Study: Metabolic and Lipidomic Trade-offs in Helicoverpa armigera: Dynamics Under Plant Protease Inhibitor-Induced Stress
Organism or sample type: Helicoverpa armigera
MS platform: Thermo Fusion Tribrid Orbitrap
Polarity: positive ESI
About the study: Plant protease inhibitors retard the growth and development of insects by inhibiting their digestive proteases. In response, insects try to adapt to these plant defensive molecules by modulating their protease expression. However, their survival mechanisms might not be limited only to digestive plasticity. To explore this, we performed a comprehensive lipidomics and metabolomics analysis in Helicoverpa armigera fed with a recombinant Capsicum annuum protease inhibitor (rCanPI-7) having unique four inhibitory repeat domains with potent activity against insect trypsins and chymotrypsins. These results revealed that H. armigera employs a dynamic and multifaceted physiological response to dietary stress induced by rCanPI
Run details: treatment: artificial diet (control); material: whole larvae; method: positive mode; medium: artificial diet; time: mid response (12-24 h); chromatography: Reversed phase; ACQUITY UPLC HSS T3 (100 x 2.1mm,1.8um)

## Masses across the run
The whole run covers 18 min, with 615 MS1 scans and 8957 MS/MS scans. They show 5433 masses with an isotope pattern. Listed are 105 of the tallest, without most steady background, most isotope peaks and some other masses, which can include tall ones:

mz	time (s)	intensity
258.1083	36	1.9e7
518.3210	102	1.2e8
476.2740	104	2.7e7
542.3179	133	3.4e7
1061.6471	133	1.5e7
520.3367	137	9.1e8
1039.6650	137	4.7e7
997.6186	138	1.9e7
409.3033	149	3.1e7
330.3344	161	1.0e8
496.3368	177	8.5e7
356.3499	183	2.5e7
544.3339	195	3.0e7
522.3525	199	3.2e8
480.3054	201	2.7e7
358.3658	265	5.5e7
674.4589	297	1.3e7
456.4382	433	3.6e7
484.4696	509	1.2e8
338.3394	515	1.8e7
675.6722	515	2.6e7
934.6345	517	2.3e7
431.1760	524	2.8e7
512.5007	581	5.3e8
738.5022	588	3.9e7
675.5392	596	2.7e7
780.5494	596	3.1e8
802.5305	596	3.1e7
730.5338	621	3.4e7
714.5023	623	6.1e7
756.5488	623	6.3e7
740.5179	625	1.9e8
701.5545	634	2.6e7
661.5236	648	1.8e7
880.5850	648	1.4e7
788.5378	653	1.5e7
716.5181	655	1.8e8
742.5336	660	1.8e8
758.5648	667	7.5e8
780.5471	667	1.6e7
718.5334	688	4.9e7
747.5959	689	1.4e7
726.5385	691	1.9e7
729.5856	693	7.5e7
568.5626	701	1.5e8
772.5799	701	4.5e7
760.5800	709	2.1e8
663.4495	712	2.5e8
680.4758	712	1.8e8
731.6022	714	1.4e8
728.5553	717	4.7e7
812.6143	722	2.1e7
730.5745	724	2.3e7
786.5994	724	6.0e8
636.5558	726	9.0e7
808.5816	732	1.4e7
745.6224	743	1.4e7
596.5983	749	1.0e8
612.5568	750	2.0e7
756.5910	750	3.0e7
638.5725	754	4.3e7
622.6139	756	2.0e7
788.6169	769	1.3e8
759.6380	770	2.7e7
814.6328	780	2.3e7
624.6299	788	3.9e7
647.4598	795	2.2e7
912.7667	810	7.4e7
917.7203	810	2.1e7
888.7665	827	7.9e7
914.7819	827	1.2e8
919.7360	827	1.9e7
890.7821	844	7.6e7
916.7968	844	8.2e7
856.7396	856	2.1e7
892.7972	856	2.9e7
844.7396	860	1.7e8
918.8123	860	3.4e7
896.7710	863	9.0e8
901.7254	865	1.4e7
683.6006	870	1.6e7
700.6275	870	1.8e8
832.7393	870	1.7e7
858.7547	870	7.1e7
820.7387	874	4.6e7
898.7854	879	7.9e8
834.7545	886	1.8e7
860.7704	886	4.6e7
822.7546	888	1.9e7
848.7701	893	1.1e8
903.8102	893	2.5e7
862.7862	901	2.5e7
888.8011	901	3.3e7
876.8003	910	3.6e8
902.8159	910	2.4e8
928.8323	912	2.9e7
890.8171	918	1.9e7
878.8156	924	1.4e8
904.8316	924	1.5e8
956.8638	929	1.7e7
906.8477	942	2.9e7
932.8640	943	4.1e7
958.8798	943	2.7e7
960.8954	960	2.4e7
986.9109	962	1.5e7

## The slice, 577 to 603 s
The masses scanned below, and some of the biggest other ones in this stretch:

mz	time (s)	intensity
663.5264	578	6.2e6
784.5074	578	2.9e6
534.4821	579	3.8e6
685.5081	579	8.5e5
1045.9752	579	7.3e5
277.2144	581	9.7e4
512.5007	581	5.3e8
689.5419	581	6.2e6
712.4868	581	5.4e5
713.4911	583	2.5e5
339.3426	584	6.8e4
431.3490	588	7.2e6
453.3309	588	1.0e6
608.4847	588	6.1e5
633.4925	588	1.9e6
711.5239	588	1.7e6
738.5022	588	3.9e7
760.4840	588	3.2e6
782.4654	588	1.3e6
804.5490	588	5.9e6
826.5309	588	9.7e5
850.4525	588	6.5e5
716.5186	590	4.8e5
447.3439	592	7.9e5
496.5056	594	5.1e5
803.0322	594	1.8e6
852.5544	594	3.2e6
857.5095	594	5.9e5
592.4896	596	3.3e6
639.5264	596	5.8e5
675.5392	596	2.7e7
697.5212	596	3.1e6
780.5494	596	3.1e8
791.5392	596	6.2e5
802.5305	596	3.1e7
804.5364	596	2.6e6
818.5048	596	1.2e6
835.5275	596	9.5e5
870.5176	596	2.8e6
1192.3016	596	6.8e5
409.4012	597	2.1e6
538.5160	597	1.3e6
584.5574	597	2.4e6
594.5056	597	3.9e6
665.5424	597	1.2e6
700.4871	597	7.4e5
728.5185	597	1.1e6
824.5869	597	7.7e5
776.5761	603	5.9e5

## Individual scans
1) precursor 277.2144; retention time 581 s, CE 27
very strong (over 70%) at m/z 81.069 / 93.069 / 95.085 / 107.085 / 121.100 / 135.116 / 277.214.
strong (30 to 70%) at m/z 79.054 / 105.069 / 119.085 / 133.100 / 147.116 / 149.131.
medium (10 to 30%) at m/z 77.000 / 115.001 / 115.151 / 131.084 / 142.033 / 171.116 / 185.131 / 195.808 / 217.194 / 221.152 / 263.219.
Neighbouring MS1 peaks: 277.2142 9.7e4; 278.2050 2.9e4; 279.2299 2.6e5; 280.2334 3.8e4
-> Ion formula C18H29O2+; adduct and structure open. Estimated probability 1.00. Class: Fatty Acyls.
Annotated peaks:
- 277.214 C18H29O2+ (precursor)
- 221.152 C14H21O2+ loss of C4H8
- 217.194 C16H25+ loss of C2H4O2
- 149.131 C11H17+
- 147.116 C11H15+
- 135.116 C10H15+
- 133.100 C10H13+
- 131.084 C10H11+
- 121.100 C9H13+
- 119.085 C9H11+
- 107.085 C8H11+
- 105.069 C8H9+
- 95.085 C7H11+
- 93.069 C7H9+
- 81.069 C6H9+
- 79.054 C6H7+

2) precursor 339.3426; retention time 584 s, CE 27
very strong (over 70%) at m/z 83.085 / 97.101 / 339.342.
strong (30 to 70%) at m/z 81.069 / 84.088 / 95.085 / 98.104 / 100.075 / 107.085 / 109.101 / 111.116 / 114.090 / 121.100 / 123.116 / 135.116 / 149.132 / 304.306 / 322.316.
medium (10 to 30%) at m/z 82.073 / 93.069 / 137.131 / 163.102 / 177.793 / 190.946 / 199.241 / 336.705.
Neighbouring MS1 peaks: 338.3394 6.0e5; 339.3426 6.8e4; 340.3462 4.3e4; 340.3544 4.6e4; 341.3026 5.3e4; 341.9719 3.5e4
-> Tentatively the lipid FA 22:1 amide (C22H43NO, [M+H]+). What was isolated is the M+1 isotope of that ion. Estimated probability 0.85.

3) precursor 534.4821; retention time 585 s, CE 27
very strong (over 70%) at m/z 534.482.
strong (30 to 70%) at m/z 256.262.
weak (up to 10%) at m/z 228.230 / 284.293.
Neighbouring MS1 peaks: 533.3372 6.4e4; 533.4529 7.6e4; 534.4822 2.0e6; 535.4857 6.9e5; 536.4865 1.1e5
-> Ion formula C32H65NNaO3+; adduct and structure open. This ion alone may not settle the call. Estimated probability 0.97.
Annotated peaks:
- 534.482 C32H65NNaO3+ (precursor)
- 284.293 C18H38NO+
- 256.262 C16H34NO+
- 228.230 C14H30NO+

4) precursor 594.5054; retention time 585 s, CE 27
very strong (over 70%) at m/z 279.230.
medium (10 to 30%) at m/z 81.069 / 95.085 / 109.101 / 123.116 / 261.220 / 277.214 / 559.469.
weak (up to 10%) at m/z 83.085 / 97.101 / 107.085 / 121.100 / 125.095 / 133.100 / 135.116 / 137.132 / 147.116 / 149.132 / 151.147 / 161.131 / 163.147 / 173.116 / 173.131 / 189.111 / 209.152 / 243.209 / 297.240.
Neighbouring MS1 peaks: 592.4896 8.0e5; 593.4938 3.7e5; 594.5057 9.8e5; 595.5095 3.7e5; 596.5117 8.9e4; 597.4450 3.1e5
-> Ion C36H68NO5+, likely [M+NH4]+ of C36H64O5; structure open. Estimated probability 0.97. Class: Fatty Acyls.
Annotated peaks:
- 559.469 C36H63O4+ loss of H2O + NH3
- 297.240 C18H33O3+
- 279.230 C18H31O2+
- 277.214 C18H29O2+
- 261.220 C18H29O+
- 243.209 C18H27+
- 209.152 C13H21O2+
- 189.111 C9H17O4+
- 173.131 C13H17+
- 173.116 C9H17O3+
- 163.147 C12H19+
- 161.131 C12H17+
- 151.147 C11H19+
- 149.132 C11H17+
- 147.116 C11H15+
- 137.132 C10H17+
- 135.116 C10H15+
- 133.100 C10H13+
- 125.095 C8H13O+
- 123.116 C9H15+
- 121.100 C9H13+
- 109.101 C8H13+
- 107.085 C8H11+
- 97.101 C7H13+
- 95.085 C7H11+
- 83.085 C6H11+
- 81.069 C6H9+

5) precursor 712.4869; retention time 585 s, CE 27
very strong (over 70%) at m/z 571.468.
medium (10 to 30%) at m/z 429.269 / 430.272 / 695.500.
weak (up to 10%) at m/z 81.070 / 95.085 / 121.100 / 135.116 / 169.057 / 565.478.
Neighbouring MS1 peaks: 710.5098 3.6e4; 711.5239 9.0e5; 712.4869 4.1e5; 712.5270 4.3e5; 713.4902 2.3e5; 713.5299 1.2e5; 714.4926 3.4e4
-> Ion C39H71NO8P+, likely [M+H]+ of C39H70NO8P; structure open. Estimated probability 0.98.
Annotated peaks:
- 571.468 C37H63O4+
- 430.272 C22H41NO5P+
- 135.116 C10H15+
- 121.100 C9H13+
- 95.085 C7H11+
- 81.070 C6H9+

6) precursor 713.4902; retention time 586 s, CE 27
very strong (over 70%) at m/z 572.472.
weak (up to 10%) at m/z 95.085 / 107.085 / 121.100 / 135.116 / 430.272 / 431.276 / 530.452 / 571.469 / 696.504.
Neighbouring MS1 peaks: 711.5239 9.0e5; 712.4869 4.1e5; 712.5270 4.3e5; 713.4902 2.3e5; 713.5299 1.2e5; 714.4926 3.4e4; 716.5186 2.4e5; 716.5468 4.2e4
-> [M+H]+ of PE 34:4, C39H70NO8P. What was isolated is the M+1 isotope of that ion. Estimated probability 0.91.

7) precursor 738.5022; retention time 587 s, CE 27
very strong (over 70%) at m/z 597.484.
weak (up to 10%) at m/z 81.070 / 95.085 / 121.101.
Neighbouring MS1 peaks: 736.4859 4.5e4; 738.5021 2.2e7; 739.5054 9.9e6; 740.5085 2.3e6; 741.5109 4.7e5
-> PE 36:5, C41H72NO8P, [M+H]+; phosphatidylethanolamine by its class-specific fragments. Sum composition; the individual chains are not resolved.
Annotated peaks:
- 597.484 C39H65O4+
- 121.101 C9H13+
- 95.085 C7H11+
- 81.070 C6H9+

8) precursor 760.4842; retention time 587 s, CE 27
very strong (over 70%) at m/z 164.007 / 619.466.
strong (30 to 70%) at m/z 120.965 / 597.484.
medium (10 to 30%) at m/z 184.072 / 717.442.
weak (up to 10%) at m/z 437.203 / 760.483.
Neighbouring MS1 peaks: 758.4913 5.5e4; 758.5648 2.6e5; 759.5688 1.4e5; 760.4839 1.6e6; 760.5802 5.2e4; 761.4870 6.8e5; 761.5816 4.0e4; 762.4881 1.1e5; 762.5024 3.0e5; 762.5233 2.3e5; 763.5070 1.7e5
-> Comes out with scan 7, and together they fit one molecule, C41H72NO8P, as [M+H]+ there and [M+Na]+ here. That would make the ion C41H72NNaO8P+.
Annotated peaks:
- 760.483 C41H72NNaO8P+ (precursor)
- 717.442 C39H67NaO8P+ loss of C2H5N
- 619.466 C39H64NaO4+
- 164.007 C2H8NNaO4P+

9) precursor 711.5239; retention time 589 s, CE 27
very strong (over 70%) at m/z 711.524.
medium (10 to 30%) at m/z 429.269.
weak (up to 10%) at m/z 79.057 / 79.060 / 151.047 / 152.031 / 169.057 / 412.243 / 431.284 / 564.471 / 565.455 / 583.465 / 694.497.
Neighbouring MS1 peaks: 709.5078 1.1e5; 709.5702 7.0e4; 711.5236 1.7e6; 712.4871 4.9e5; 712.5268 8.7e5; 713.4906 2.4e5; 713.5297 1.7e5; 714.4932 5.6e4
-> Ion C41H72N2NaO6+, likely [M+Na]+ of C41H72N2O6; structure open. Estimated probability 0.90.
Candidates for C41H72N2O6 [M+Na]+, with the chance of each:
- CCCCCC=CCC=CC(CCCCCCC(=O)NC(CCC(N)=O)C(=O)O)OC(=O)CCCCCCCC=CCCCCCCCC (in silico): 0.18
- CCCCCCCCC=CCCCCCCCC(=O)OC(C)CCCC=CCC=CCCCCCCCC(=O)NC(CCC(N)=O)C(=O)O (in silico): 0.04
- none of these: 0.78
Annotated peaks:
- 711.524 C41H72N2NaO6+ (precursor)
- 694.497 C41H69NNaO6+ loss of NH3
- 412.243 C23H35NNaO4+
- 169.057 C5H10N2NaO3+
- 152.031 C5H7NNaO3+
- 151.047 C5H8N2NaO2+

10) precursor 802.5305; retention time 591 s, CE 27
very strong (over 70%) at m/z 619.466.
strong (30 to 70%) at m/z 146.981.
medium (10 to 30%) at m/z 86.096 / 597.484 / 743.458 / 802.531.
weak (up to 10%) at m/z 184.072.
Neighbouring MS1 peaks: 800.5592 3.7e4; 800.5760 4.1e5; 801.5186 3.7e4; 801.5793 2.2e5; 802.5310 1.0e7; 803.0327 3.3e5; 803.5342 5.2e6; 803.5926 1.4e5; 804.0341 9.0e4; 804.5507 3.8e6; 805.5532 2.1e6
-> Ion C44H78NNaO8P+, likely [M+Na]+ of C44H78NO8P; structure open. Estimated probability 0.98.
Annotated peaks:
- 802.531 C44H78NNaO8P+ (precursor)
- 743.458 C41H69NaO8P+ loss of C3H9N
- 146.981 C2H5NaO4P+
- 86.096 C5H12N+

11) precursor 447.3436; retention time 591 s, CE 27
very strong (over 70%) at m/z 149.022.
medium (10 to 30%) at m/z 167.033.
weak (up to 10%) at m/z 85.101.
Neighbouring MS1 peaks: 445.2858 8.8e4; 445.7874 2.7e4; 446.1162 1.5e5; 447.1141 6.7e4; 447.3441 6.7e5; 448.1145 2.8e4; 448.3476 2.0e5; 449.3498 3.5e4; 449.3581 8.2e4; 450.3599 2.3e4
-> Ion C28H47O4+, likely [M+H]+ of C28H46O4; structure open. Estimated probability 0.99.
Candidates for C28H46O4 [M+H]+, with the chance of each:
- Didecyl phthalate, CCCCCCCCCCOC(=O)c1ccccc1C(=O)OCCCCCCCCCC: 0.07
- bis(2-propylheptyl) benzene-1,2-dicarboxylate, CCCCCC(CCC)COC(=O)c1ccccc1C(=O)OCC(CCC)CCCCC: 0.06
- none of these: 0.87
Annotated peaks:
- 167.033 C8H7O4+
- 149.022 C8H5O3+
- 85.101 C6H13+

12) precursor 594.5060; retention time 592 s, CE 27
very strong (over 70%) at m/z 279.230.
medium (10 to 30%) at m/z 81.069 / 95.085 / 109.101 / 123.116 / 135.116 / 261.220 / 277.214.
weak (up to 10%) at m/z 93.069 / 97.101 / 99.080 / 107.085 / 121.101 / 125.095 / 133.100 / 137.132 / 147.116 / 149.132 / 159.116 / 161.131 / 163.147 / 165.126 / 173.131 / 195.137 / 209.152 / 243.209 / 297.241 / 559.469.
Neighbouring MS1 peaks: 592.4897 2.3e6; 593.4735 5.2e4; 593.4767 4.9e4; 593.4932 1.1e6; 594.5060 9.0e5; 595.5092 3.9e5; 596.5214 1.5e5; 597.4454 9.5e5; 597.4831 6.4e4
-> Ion C36H68NO5+, likely [M+NH4]+ of C36H64O5; structure open. Estimated probability 0.97.
Annotated peaks:
- 559.469 C36H63O4+ loss of H2O + NH3
- 297.241 C18H33O3+
- 279.230 C18H31O2+
- 277.214 C18H29O2+
- 261.220 C18H29O+
- 243.209 C18H27+
- 209.152 C13H21O2+
- 195.137 C12H19O2+
- 173.131 C13H17+
- 165.126 C11H17O+
- 163.147 C12H19+
- 161.131 C12H17+
- 159.116 C12H15+
- 149.132 C11H17+
- 147.116 C11H15+
- 137.132 C10H17+
- 135.116 C10H15+
- 133.100 C10H13+
- 125.095 C8H13O+
- 123.116 C9H15+
- 121.101 C9H13+
- 109.101 C8H13+
- 107.085 C8H11+
- 99.080 C6H11O+
- 97.101 C7H13+
- 95.085 C7H11+
- 93.069 C7H9+
- 81.069 C6H9+

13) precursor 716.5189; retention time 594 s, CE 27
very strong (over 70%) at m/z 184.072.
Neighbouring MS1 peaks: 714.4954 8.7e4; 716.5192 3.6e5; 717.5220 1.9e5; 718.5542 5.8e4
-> Ion formula C39H75NO8P+; adduct and structure open. Estimated probability 0.97.
Annotated peaks:
- 184.072 C5H15NO4P+

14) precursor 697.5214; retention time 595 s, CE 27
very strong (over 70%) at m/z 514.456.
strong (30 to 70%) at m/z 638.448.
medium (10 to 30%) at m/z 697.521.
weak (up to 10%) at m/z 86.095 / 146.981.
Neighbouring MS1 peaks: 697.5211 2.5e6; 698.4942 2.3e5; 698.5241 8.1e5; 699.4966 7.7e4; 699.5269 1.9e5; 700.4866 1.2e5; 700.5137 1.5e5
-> [M+Na]+ of SM 32:1;O2, C37H75N2O6P. Estimated probability 0.97.
Annotated peaks:
- 697.521 C37H75N2NaO6P+ (precursor)
- 638.448 C34H66NNaO6P+ loss of C3H9N
- 86.095 C5H12N+

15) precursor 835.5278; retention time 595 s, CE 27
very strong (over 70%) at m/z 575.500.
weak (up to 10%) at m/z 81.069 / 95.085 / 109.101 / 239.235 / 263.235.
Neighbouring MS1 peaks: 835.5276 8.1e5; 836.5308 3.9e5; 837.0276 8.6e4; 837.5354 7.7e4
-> Likely the lipid PI 34:2 (C43H79O13P, [M+H]+). This ion alone may not settle the call. Estimated probability 0.86.
Annotated peaks:
- 575.500 C37H67O4+
- 263.235 C18H31O+
- 239.235 C16H31O+
- 109.101 C8H13+
- 95.085 C7H11+
- 81.069 C6H9+

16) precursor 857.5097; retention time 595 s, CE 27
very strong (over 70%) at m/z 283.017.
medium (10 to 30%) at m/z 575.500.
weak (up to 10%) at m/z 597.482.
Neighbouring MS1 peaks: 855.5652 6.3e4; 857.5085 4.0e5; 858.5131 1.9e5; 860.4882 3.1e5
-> Elutes with scan 15, and together they fit one molecule, C43H79O13P, as [M+H]+ there and [M+Na]+ here. That would make the ion C43H79NaO13P+.

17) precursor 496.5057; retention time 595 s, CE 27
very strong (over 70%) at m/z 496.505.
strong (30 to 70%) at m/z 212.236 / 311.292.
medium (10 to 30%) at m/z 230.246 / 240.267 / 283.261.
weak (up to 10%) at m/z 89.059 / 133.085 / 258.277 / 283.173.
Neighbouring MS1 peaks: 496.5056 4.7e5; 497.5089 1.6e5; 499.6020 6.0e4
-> Tentative composition C32H66NO2+. Estimated probability 0.82.
Annotated peaks:
- 496.505 C32H66NO2+ (precursor)
- 311.292 C20H39O2+
- 283.261 C18H35O2+
- 258.277 C16H36NO+
- 240.267 C16H34N+
- 230.246 C14H32NO+
- 212.236 C14H30N+

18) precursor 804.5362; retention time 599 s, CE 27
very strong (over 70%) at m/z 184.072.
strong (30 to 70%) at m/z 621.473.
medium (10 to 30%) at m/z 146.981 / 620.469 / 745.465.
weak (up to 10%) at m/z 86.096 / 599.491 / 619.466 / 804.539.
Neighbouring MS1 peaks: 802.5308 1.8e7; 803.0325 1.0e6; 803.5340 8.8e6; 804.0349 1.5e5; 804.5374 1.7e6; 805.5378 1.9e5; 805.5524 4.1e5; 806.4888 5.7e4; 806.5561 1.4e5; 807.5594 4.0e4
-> Losses from the precursor: C3H9N to 745.465. Low-mass fragments fit 86.096 C5H12N+. No formula scored well. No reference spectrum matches.

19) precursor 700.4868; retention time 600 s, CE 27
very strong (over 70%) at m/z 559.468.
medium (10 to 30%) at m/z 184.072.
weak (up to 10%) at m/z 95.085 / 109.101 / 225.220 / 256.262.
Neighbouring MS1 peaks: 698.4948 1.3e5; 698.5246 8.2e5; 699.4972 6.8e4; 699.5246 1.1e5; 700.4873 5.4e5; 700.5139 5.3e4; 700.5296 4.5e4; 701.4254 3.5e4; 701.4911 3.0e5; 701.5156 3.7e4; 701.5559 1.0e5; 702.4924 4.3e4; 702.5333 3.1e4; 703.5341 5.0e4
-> Ion formula C38H71NO8P+; adduct and structure open. Estimated probability 1.00.
Annotated peaks:
- 559.468 C36H63O4+
- 256.262 C16H34NO+
- 225.220 C15H29O+
- 184.072 C5H15NO4P+
- 109.101 C8H13+
- 95.085 C7H11+

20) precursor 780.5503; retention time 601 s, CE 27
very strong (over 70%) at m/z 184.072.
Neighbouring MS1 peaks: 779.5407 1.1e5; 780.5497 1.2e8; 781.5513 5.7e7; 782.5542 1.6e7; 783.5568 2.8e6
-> Comes out with scan 10, and together they fit one molecule, C44H78NO8P, as [M+Na]+ there and [M+H]+ here. [M+H]+ of PC 36:5, C44H78NO8P. This ion alone may not settle the call. Estimated probability 0.92.
Annotated peaks:
- 184.072 C5H15NO4P+

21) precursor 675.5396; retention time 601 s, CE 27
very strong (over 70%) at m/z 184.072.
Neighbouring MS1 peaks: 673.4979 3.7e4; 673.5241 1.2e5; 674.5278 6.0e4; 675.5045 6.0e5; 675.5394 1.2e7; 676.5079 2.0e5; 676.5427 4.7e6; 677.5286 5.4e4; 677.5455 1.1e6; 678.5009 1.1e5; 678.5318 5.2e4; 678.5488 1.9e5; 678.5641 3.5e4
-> Elutes with scan 14, and together they fit one molecule, C37H75N2O6P, as [M+Na]+ there and [M+H]+ here. Level 3: SM 32:1;O2 | C37H75N2O6P | [M+H]+. Sum composition; the individual chains are not resolved.
Annotated peaks:
- 184.072 C5H15NO4P+

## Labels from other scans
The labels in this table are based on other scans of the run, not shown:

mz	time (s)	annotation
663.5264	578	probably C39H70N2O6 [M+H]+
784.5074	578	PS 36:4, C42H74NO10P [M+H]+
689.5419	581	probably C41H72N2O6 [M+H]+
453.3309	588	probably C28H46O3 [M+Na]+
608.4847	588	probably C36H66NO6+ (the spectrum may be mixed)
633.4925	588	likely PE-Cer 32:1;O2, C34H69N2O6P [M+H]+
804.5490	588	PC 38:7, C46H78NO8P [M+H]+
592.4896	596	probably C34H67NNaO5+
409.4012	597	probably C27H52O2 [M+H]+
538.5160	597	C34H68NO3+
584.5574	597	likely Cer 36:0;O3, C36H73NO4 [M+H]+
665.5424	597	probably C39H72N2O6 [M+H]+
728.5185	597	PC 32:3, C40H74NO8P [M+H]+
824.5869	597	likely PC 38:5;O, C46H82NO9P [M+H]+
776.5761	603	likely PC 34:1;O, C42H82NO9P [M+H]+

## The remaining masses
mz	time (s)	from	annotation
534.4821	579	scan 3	probably C32H65NNaO3+, which with 512.5007 and 1045.9752 fits [M+Na]+ of C32H65NO3
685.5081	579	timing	probably [M+Na]+ of the molecule that gives 663.5264 (C39H70N2O6)
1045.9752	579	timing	probably [2M+Na]+ of the molecule that gives 534.4821 (C32H65NO3)
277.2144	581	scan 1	C18H29O2+
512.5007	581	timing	probably [M+H]+ of the molecule that gives 534.4821 (C32H65NO3)
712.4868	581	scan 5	probably C39H70NO8P [M+H]+
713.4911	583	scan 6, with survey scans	probably an isotope peak of 712.4868
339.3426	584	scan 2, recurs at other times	perhaps an isotope peak of C22H44NO+ (perhaps background, or a peak's tail)
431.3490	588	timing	probably [M+H]+ of the molecule that gives 453.3309 (C28H46O3)
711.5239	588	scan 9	probably C41H72N2O6 [M+Na]+
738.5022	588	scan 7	PE 36:5, C41H72NO8P [M+H]+
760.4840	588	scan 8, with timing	probably [M+Na]+ of the molecule that gives 738.5022 (PE 36:5)
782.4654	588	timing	probably [M+2Na-H]+ of the molecule that gives 738.5022 (PE 36:5)
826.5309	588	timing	probably [M+Na]+ of the molecule that gives 804.5490 (PC 38:7)
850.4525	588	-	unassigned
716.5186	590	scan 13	C39H75NO8P+
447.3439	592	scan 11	probably C28H46O4 [M+H]+
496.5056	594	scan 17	tentatively C32H66NO2+
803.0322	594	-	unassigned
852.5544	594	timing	probably [M+NH4]+ of the molecule that gives 835.5275 (likely PI 34:2)
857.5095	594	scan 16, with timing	probably [M+Na]+ of the molecule that gives 835.5275 (likely PI 34:2)
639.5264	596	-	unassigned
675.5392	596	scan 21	SM 32:1;O2, C37H75N2O6P [M+H]+
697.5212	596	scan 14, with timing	probably [M+Na]+ of the molecule that gives 675.5392 (SM 32:1;O2)
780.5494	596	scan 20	likely PC 36:5, C44H78NO8P [M+H]+
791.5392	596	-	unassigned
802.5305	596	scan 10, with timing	probably [M+Na]+ of the molecule that gives 780.5494 (likely PC 36:5)
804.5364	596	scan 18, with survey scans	probably an isotope peak of 802.5305
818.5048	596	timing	probably [M+K]+ of the molecule that gives 780.5494 (likely PC 36:5)
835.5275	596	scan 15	likely PI 34:2, C43H79O13P [M+H]+
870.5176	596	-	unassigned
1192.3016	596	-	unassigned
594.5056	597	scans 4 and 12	probably C36H64O5 [M+NH4]+
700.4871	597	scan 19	C38H71NO8P+

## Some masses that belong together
- At 578 s, 2 masses probably come from one molecule, C39H70N2O6: 663.5264 [M+H]+ and 685.5081 [M+Na]+.
- At 579 s, 3 masses probably come from one molecule, C32H65NO3: 534.4821 [M+Na]+, 512.5007 [M+H]+ and 1045.9752 [2M+Na]+.
- At 588 s, 3 masses probably come from one molecule, PE 36:5 (C41H72NO8P): 738.5022 [M+H]+, 760.4840 [M+Na]+ and 782.4654 [M+2Na-H]+.
- At 588 s, 2 masses probably come from one molecule, PC 38:7 (C46H78NO8P): 804.5490 [M+H]+ and 826.5309 [M+Na]+.
- At 588 s, 2 masses probably come from one molecule, C28H46O3: 453.3309 [M+Na]+ and 431.3490 [M+H]+.
- At 596 s, 3 masses probably come from one molecule, likely PC 36:5 (C44H78NO8P): 780.5494 [M+H]+, 802.5305 [M+Na]+ and 818.5048 [M+K]+.
- At 596 s, 2 masses probably come from one molecule, SM 32:1;O2 (C37H75N2O6P): 675.5392 [M+H]+ and 697.5212 [M+Na]+.
- At 596 s, 3 masses probably come from one molecule, likely PI 34:2 (C43H79O13P): 835.5275 [M+H]+, 857.5095 [M+Na]+ and 852.5544 [M+NH4]+.